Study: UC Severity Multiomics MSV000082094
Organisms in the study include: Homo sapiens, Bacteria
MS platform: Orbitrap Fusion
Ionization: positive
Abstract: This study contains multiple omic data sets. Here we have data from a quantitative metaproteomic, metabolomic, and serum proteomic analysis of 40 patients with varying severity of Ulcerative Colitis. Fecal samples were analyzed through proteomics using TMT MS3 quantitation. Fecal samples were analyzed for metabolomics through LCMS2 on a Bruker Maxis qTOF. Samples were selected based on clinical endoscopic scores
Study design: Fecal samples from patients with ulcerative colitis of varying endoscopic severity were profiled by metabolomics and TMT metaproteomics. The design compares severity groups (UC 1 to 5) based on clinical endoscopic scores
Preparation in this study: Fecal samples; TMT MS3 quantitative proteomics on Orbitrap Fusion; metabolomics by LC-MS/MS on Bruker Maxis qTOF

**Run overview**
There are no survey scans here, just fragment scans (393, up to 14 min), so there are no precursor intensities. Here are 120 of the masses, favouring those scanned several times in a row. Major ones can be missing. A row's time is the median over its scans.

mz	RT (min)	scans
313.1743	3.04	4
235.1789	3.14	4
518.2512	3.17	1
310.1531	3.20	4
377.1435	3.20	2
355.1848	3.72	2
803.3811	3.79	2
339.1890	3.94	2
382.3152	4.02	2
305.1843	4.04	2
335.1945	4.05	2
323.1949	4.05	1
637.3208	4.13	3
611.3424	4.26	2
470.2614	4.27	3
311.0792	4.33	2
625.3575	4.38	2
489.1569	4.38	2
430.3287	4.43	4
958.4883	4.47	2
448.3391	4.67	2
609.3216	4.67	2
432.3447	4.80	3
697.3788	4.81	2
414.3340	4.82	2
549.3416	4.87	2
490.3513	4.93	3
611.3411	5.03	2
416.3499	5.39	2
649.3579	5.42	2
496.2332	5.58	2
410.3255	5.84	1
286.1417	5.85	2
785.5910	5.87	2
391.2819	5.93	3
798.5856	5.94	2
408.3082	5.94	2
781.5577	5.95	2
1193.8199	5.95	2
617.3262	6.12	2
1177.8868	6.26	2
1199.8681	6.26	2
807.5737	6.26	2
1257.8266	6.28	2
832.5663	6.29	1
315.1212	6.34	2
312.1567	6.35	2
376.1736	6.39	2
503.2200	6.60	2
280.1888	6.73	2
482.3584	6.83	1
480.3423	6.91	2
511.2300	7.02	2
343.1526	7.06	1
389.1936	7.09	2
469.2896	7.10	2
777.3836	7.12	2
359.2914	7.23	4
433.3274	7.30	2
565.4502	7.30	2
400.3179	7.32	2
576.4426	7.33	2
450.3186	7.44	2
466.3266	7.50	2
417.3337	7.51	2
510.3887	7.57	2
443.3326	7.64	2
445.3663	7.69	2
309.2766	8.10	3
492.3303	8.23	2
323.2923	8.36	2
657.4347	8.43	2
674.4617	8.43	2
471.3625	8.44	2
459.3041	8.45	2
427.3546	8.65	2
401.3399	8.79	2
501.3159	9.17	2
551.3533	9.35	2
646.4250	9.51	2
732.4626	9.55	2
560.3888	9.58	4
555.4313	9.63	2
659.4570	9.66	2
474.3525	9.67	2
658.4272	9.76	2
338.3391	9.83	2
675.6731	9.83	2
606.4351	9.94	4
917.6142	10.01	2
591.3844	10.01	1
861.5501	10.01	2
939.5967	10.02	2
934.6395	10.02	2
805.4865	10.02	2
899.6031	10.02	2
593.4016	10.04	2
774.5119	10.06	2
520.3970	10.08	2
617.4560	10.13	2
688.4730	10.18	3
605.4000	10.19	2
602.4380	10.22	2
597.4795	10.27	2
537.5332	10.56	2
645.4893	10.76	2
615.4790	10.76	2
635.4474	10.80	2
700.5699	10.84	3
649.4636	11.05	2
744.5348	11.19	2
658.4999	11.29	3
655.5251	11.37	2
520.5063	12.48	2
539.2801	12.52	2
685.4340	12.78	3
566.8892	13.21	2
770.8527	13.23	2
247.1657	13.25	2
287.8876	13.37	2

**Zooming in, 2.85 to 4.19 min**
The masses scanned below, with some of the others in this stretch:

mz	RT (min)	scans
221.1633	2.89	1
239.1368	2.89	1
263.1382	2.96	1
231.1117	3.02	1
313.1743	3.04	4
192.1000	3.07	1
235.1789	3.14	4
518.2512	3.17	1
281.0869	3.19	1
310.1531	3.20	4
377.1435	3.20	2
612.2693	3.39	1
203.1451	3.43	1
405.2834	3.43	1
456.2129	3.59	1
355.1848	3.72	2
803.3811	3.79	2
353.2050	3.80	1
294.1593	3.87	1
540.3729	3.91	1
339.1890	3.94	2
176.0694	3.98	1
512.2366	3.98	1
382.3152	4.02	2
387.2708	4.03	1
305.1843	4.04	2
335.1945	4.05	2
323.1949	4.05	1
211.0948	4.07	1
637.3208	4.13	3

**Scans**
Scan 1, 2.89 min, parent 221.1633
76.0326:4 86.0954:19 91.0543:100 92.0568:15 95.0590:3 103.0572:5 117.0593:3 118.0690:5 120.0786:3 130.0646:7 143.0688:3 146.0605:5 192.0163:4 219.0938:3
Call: Fragments with one fitting formula: 91.0543 C7H7+, 86.0954 C5H12N+. Commonly read as 91.0543 (benzyl or tropylium), 86.0954 (leucine or isoleucine immonium), though other structures fit. Formula candidates: C13H21N2O+, score 0.44. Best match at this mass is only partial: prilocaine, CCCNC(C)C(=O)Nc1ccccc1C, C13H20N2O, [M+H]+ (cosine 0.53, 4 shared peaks).

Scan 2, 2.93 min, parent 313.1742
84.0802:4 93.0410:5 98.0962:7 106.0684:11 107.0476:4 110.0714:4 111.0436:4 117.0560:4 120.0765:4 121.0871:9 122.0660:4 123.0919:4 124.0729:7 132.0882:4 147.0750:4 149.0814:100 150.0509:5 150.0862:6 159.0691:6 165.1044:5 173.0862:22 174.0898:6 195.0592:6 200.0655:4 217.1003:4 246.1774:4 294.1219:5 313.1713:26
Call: [M+H]+ of C16H20N6O; best candidate, uncertain: Tofacitinib, CC1CCN(C(=O)CC#N)CC1N(C)c1ncnc2[nH]ccc12.
Ranked candidates for C16H20N6O [M+H]+: Tofacitinib, CC1CCN(C(=O)CC#N)CC1N(C)c1ncnc2[nH]ccc12 (0.58); something else (0.42)
Annotated peaks: 98.0962: C6H12N+; 110.0714: C5H8N3+; 149.0814: C7H9N4+

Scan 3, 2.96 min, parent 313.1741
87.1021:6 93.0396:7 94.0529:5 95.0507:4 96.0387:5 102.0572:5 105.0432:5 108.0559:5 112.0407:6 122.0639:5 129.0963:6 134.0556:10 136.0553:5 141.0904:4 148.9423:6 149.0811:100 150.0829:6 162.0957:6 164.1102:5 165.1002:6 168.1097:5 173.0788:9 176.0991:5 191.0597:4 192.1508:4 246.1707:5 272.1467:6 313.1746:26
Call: [M+H]+ of C16H20N6O; best candidate, uncertain: Tofacitinib, CC1CCN(C(=O)CC#N)CC1N(C)c1ncnc2[nH]ccc12.
Ranked candidates for C16H20N6O [M+H]+: Tofacitinib, CC1CCN(C(=O)CC#N)CC1N(C)c1ncnc2[nH]ccc12 (0.58); something else (0.42)
Annotated peaks: 105.0432: C6H5N2+; 108.0559: C5H6N3+; 149.0811: C7H9N4+; 191.0597: C13H7N2+; 246.1707: C13H20N5+; 272.1467: C14H18N5O+; 313.1746: C16H21N6O+ (precursor)

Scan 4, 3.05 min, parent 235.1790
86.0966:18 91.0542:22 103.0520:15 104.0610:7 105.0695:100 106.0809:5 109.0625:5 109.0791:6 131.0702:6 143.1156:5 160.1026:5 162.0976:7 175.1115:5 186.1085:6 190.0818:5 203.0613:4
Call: Fragments with one fitting formula: 91.0542 C7H7+, 86.0966 C5H12N+. Commonly read as 91.0542 (benzyl or tropylium), 86.0966 (leucine or isoleucine immonium), though other structures fit. Formula candidates: C14H23N2O+, score 0.26. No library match.

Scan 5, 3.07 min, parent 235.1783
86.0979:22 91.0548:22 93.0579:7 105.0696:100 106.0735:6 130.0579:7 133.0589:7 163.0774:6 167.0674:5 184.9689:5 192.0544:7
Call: Fragments with one fitting formula: 105.0696 C8H9+. Formula candidates: C14H23N2O+, score 0.26. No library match.

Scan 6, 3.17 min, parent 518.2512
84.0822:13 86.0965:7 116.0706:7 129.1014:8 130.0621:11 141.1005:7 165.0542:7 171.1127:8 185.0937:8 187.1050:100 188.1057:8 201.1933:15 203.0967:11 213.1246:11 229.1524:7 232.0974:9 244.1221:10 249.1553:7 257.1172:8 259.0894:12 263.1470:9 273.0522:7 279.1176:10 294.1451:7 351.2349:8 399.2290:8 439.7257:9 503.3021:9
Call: Fragments with one fitting formula: 116.0706 C5H10NO2+, 86.0965 C5H12N+. Formula: undetermined. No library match.

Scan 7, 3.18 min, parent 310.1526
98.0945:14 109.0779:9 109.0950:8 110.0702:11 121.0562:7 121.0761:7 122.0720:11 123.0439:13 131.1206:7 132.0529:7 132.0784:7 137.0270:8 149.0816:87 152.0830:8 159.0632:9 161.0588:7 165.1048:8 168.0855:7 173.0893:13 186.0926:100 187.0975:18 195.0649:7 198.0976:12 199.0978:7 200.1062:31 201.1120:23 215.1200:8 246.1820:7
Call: C18H20N3O2+; most likely C18H19N3O2 as [M+H]+. No structure assigned. This scan alone may not settle the call.
Ranked candidates for C18H19N3O2 [M+H]+: Cc1nccn1CC1CCc2c(c3cccc(O)c3n2C)C1=O (0.21); Cc1nccn1CC1CCc2c(c3ccc(O)cc3n2C)C1=O (0.16); Cc1nccn1CC1CCc2c(c3cc(O)ccc3n2C)C1=O (0.16); something else (0.47)
Annotated peaks: 98.0945: C6H12N+; 110.0702: C5H8N3+; 121.0761: C7H9N2+; 123.0439: C7H7O2+; 161.0588: C10H9O2+; 200.1062: C13H14NO+

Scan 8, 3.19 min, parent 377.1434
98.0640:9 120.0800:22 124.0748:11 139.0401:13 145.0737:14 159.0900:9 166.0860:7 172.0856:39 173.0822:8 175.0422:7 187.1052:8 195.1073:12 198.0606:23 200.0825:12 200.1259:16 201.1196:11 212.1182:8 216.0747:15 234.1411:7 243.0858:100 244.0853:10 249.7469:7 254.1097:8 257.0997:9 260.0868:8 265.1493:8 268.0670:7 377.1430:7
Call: [M+H]+ of C17H20N4O6; best candidate, uncertain: Riboflavin, Cc1cc2nc3c(=O)[nH]c(=O)nc-3n(CC(O)C(O)C(O)CO)c2cc1C.
Ranked candidates for C17H20N4O6 [M+H]+: Riboflavin, Cc1cc2nc3c(=O)[nH]c(=O)nc-3n(CC(O)C(O)C(O)CO)c2cc1C (0.66); Cc1cc2nc(-c3nnco3)c(=O)n(CC(O)C(O)C(O)CO)c2cc1C (0.09); Cc1cc2nc3[nH]c(=O)n(CC(O)C(O)C(O)CO)c(=O)c3nc2cc1C (0.09); something else (0.16)
Annotated peaks: 120.0800: C8H10N+; 124.0748: C7H10NO+; 139.0401: C7H7O3+; 159.0900: C10H11N2+; 166.0860: C9H12NO2+; 172.0856: C10H10N3+; 173.0822: C9H9N4+; 187.1052: C8H15N2O3+; 195.1073: C5H15N4O4+; 212.1182: C13H14N3+; 216.0747: C11H10N3O2+; 244.0853: C16H10N3+; 260.0868: C9H14N3O6+; 377.1430: C17H21N4O6+ (precursor)

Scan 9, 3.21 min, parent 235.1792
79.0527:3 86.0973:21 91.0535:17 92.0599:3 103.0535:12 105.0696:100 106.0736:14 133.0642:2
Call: C14H23N2O+; most likely C14H22N2O as [M+H]+. No structure assigned.
Ranked candidates for C14H22N2O [M+H]+: N-(5-aminopentyl)-3-phenylpropanamide, NCCCCCNC(=O)CCc1ccccc1 (in silico) (0.19); something else (0.81)
Annotated peaks: 86.0973: C5H12N+; 91.0535: C7H7+; 103.0535: C8H7+; 105.0696: C8H9+

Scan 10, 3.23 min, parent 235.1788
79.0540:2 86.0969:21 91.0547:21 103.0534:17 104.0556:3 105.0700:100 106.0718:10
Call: C14H23N2O+; most likely C14H22N2O as [M+H]+. No structure assigned.
Ranked candidates for C14H22N2O [M+H]+: N-(5-aminopentyl)-3-phenylpropanamide, NCCCCCNC(=O)CCc1ccccc1 (in silico) (0.19); something else (0.81)
Annotated peaks: 86.0969: C5H12N+; 91.0547: C7H7+; 103.0534: C8H7+; 105.0700: C8H9+

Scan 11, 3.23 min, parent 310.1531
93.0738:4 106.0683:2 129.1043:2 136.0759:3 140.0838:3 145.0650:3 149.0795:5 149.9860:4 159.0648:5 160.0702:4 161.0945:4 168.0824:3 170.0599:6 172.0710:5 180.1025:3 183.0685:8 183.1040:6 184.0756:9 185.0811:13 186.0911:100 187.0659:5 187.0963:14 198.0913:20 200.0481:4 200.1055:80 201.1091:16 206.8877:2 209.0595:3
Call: C18H20N3O2+; most likely C18H19N3O2 as [M+H]+. No structure assigned.
Ranked candidates for C18H19N3O2 [M+H]+: Cc1nccn1CC1CCc2c(c3cccc(O)c3n2C)C1=O (0.27); Cc1nccn1CC1CCc2c(c3ccc(O)cc3n2C)C1=O (0.13); Cc1nccn1CC1CCc2c(c3cc(O)ccc3n2C)C1=O (0.10); something else (0.50)
Annotated peaks: 170.0599: C11H8NO+; 184.0756: C12H10NO+; 186.0911: C12H12NO+; 198.0913: C13H12NO+; 200.1055: C13H14NO+

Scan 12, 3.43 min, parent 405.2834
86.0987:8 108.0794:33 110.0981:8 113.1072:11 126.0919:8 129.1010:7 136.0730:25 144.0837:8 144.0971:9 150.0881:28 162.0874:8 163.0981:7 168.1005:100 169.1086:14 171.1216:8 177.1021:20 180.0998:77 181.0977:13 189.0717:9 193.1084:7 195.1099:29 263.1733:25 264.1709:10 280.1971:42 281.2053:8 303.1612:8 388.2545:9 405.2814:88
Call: Fragments with one fitting formula: 113.1072 C6H13N2+. Formula: undetermined. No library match.

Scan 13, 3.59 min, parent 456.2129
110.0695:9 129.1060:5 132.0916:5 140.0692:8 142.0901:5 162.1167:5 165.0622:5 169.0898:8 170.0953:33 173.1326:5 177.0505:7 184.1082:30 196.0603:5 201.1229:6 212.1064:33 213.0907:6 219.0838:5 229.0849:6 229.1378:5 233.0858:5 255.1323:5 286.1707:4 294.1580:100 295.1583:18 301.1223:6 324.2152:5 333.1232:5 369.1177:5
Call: Formula candidates: C21H34N3O6S+, score 0.09. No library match.

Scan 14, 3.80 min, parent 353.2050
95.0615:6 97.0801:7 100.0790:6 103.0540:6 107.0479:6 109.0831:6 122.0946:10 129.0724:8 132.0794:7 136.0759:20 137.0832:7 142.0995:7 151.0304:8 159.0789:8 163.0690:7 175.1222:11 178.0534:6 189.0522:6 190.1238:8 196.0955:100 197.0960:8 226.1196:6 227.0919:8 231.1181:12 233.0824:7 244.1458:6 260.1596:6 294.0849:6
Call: Fragments with one fitting formula: 103.0540 C8H7+, 95.0615 C5H7N2+. Formula: undetermined. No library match.

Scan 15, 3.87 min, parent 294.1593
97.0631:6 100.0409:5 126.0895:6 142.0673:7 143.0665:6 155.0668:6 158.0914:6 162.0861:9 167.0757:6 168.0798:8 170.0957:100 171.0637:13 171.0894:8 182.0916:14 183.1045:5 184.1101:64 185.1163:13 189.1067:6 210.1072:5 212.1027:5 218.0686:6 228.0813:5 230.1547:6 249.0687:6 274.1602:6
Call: Formula: undetermined. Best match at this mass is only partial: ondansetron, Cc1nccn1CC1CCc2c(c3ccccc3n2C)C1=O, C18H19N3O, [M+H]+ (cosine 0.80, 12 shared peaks).

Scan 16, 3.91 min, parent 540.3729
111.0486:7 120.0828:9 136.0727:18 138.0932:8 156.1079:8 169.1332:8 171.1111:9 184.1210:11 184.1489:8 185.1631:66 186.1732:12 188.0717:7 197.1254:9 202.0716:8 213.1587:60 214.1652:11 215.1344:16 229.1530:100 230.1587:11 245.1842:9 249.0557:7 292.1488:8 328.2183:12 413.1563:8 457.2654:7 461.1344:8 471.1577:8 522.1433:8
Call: Best ion formula, uncertain: C27H50N5O6+.
Ranked candidates for C27H49N5O6 [M+H]+: CC(C)CC(NC(=O)C1CCCN1C(=O)C(NC(=O)C(CC(C)C)NC(=O)C(N)C(C)C)C(C)C)C(=O)O (in silico) (0.06); CCC(C)C(NC(=O)C(CC(C)C)NC(=O)C(N)C(C)C)C(=O)NC(C(=O)N1CCCC1C(=O)O)C(C)C (0.05); something else (0.89)
Annotated peaks: 169.1332: C9H17N2O+; 171.1111: C8H15N2O2+; 185.1631: C10H21N2O+; 188.0717: C11H10NO2+; 197.1254: C5H17N4O4+; 213.1587: C11H21N2O2+; 214.1652: C9H20N5O+; 229.1530: C11H21N2O3+; 245.1842: C12H25N2O3+; 292.1488: C11H22N3O6+

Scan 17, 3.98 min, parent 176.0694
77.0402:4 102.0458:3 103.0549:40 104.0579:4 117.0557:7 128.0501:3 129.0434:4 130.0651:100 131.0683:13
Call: [M+H]+ of C10H9NO2; best candidate, uncertain: Indole-3-acetic acid, O=C(O)Cc1c[nH]c2ccccc12. Class: Indoles and derivatives.
Ranked candidates for C10H9NO2 [M+H]+: Indole-3-acetic acid, O=C(O)Cc1c[nH]c2ccccc12 (0.70); something else (0.30)
Annotated peaks: 103.0549: C8H7+; 130.0651: C9H8N+

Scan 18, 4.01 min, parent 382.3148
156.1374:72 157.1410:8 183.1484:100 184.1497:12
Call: Best ion formula, uncertain: C20H40N5O2+. This ion alone may not settle the call.
Annotated peaks: 156.1374: C9H18NO+; 183.1484: C10H19N2O+

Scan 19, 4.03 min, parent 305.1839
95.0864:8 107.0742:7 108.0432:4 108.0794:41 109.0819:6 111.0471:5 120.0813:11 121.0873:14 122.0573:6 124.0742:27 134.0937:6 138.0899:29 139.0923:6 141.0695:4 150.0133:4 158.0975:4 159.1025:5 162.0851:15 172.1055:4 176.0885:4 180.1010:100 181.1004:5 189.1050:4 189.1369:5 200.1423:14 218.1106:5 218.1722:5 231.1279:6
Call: Best ion formula, uncertain: C17H25N2O3+.
Annotated peaks: 95.0864: C7H11+; 108.0432: C6H6NO+; 108.0794: C7H10N+; 120.0813: C8H10N+; 124.0742: C7H10NO+; 138.0899: C8H12NO+; 141.0695: C11H9+; 159.1025: C8H15O3+; 180.1010: C10H14NO2+; 181.1004: C14H13+; 189.1369: C12H17N2+; 200.1423: C14H18N+

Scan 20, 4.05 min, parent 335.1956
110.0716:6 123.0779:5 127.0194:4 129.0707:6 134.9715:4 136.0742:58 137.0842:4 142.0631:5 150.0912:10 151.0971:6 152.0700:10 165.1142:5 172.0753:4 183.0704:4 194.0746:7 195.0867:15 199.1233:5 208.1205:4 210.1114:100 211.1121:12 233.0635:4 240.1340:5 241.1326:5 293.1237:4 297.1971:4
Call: Formula candidates: C18H27N2O4+, score 0.22. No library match.

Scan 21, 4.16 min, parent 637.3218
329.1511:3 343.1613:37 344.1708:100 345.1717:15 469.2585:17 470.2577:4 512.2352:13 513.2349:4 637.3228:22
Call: Formula candidates: C31H49N4O8S+, score 0.12. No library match.

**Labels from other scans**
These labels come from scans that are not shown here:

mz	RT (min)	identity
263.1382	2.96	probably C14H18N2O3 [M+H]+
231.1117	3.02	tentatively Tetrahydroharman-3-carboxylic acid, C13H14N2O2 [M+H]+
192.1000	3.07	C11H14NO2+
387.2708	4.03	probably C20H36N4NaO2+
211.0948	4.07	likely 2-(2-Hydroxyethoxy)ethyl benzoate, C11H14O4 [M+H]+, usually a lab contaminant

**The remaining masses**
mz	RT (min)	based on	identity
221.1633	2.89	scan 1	no label
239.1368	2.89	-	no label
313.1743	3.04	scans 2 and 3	tentatively Tofacitinib, C16H20N6O [M+H]+
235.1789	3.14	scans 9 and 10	probably C14H22N2O [M+H]+
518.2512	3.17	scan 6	no label
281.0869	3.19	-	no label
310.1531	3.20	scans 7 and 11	probably C18H19N3O2 [M+H]+
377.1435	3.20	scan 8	tentatively Riboflavin, C17H20N4O6 [M+H]+
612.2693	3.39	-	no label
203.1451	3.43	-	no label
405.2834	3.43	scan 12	no label
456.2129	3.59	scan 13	no label
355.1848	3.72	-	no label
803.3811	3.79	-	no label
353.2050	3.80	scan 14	no label
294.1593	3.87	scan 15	no label
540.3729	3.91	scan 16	tentatively C27H50N5O6+
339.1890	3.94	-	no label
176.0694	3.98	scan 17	tentatively Indole-3-acetic acid, C10H9NO2 [M+H]+
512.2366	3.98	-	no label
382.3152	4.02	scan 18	tentatively C20H40N5O2+
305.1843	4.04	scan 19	tentatively C17H25N2O3+
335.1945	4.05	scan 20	no label
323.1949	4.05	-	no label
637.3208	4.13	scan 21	no label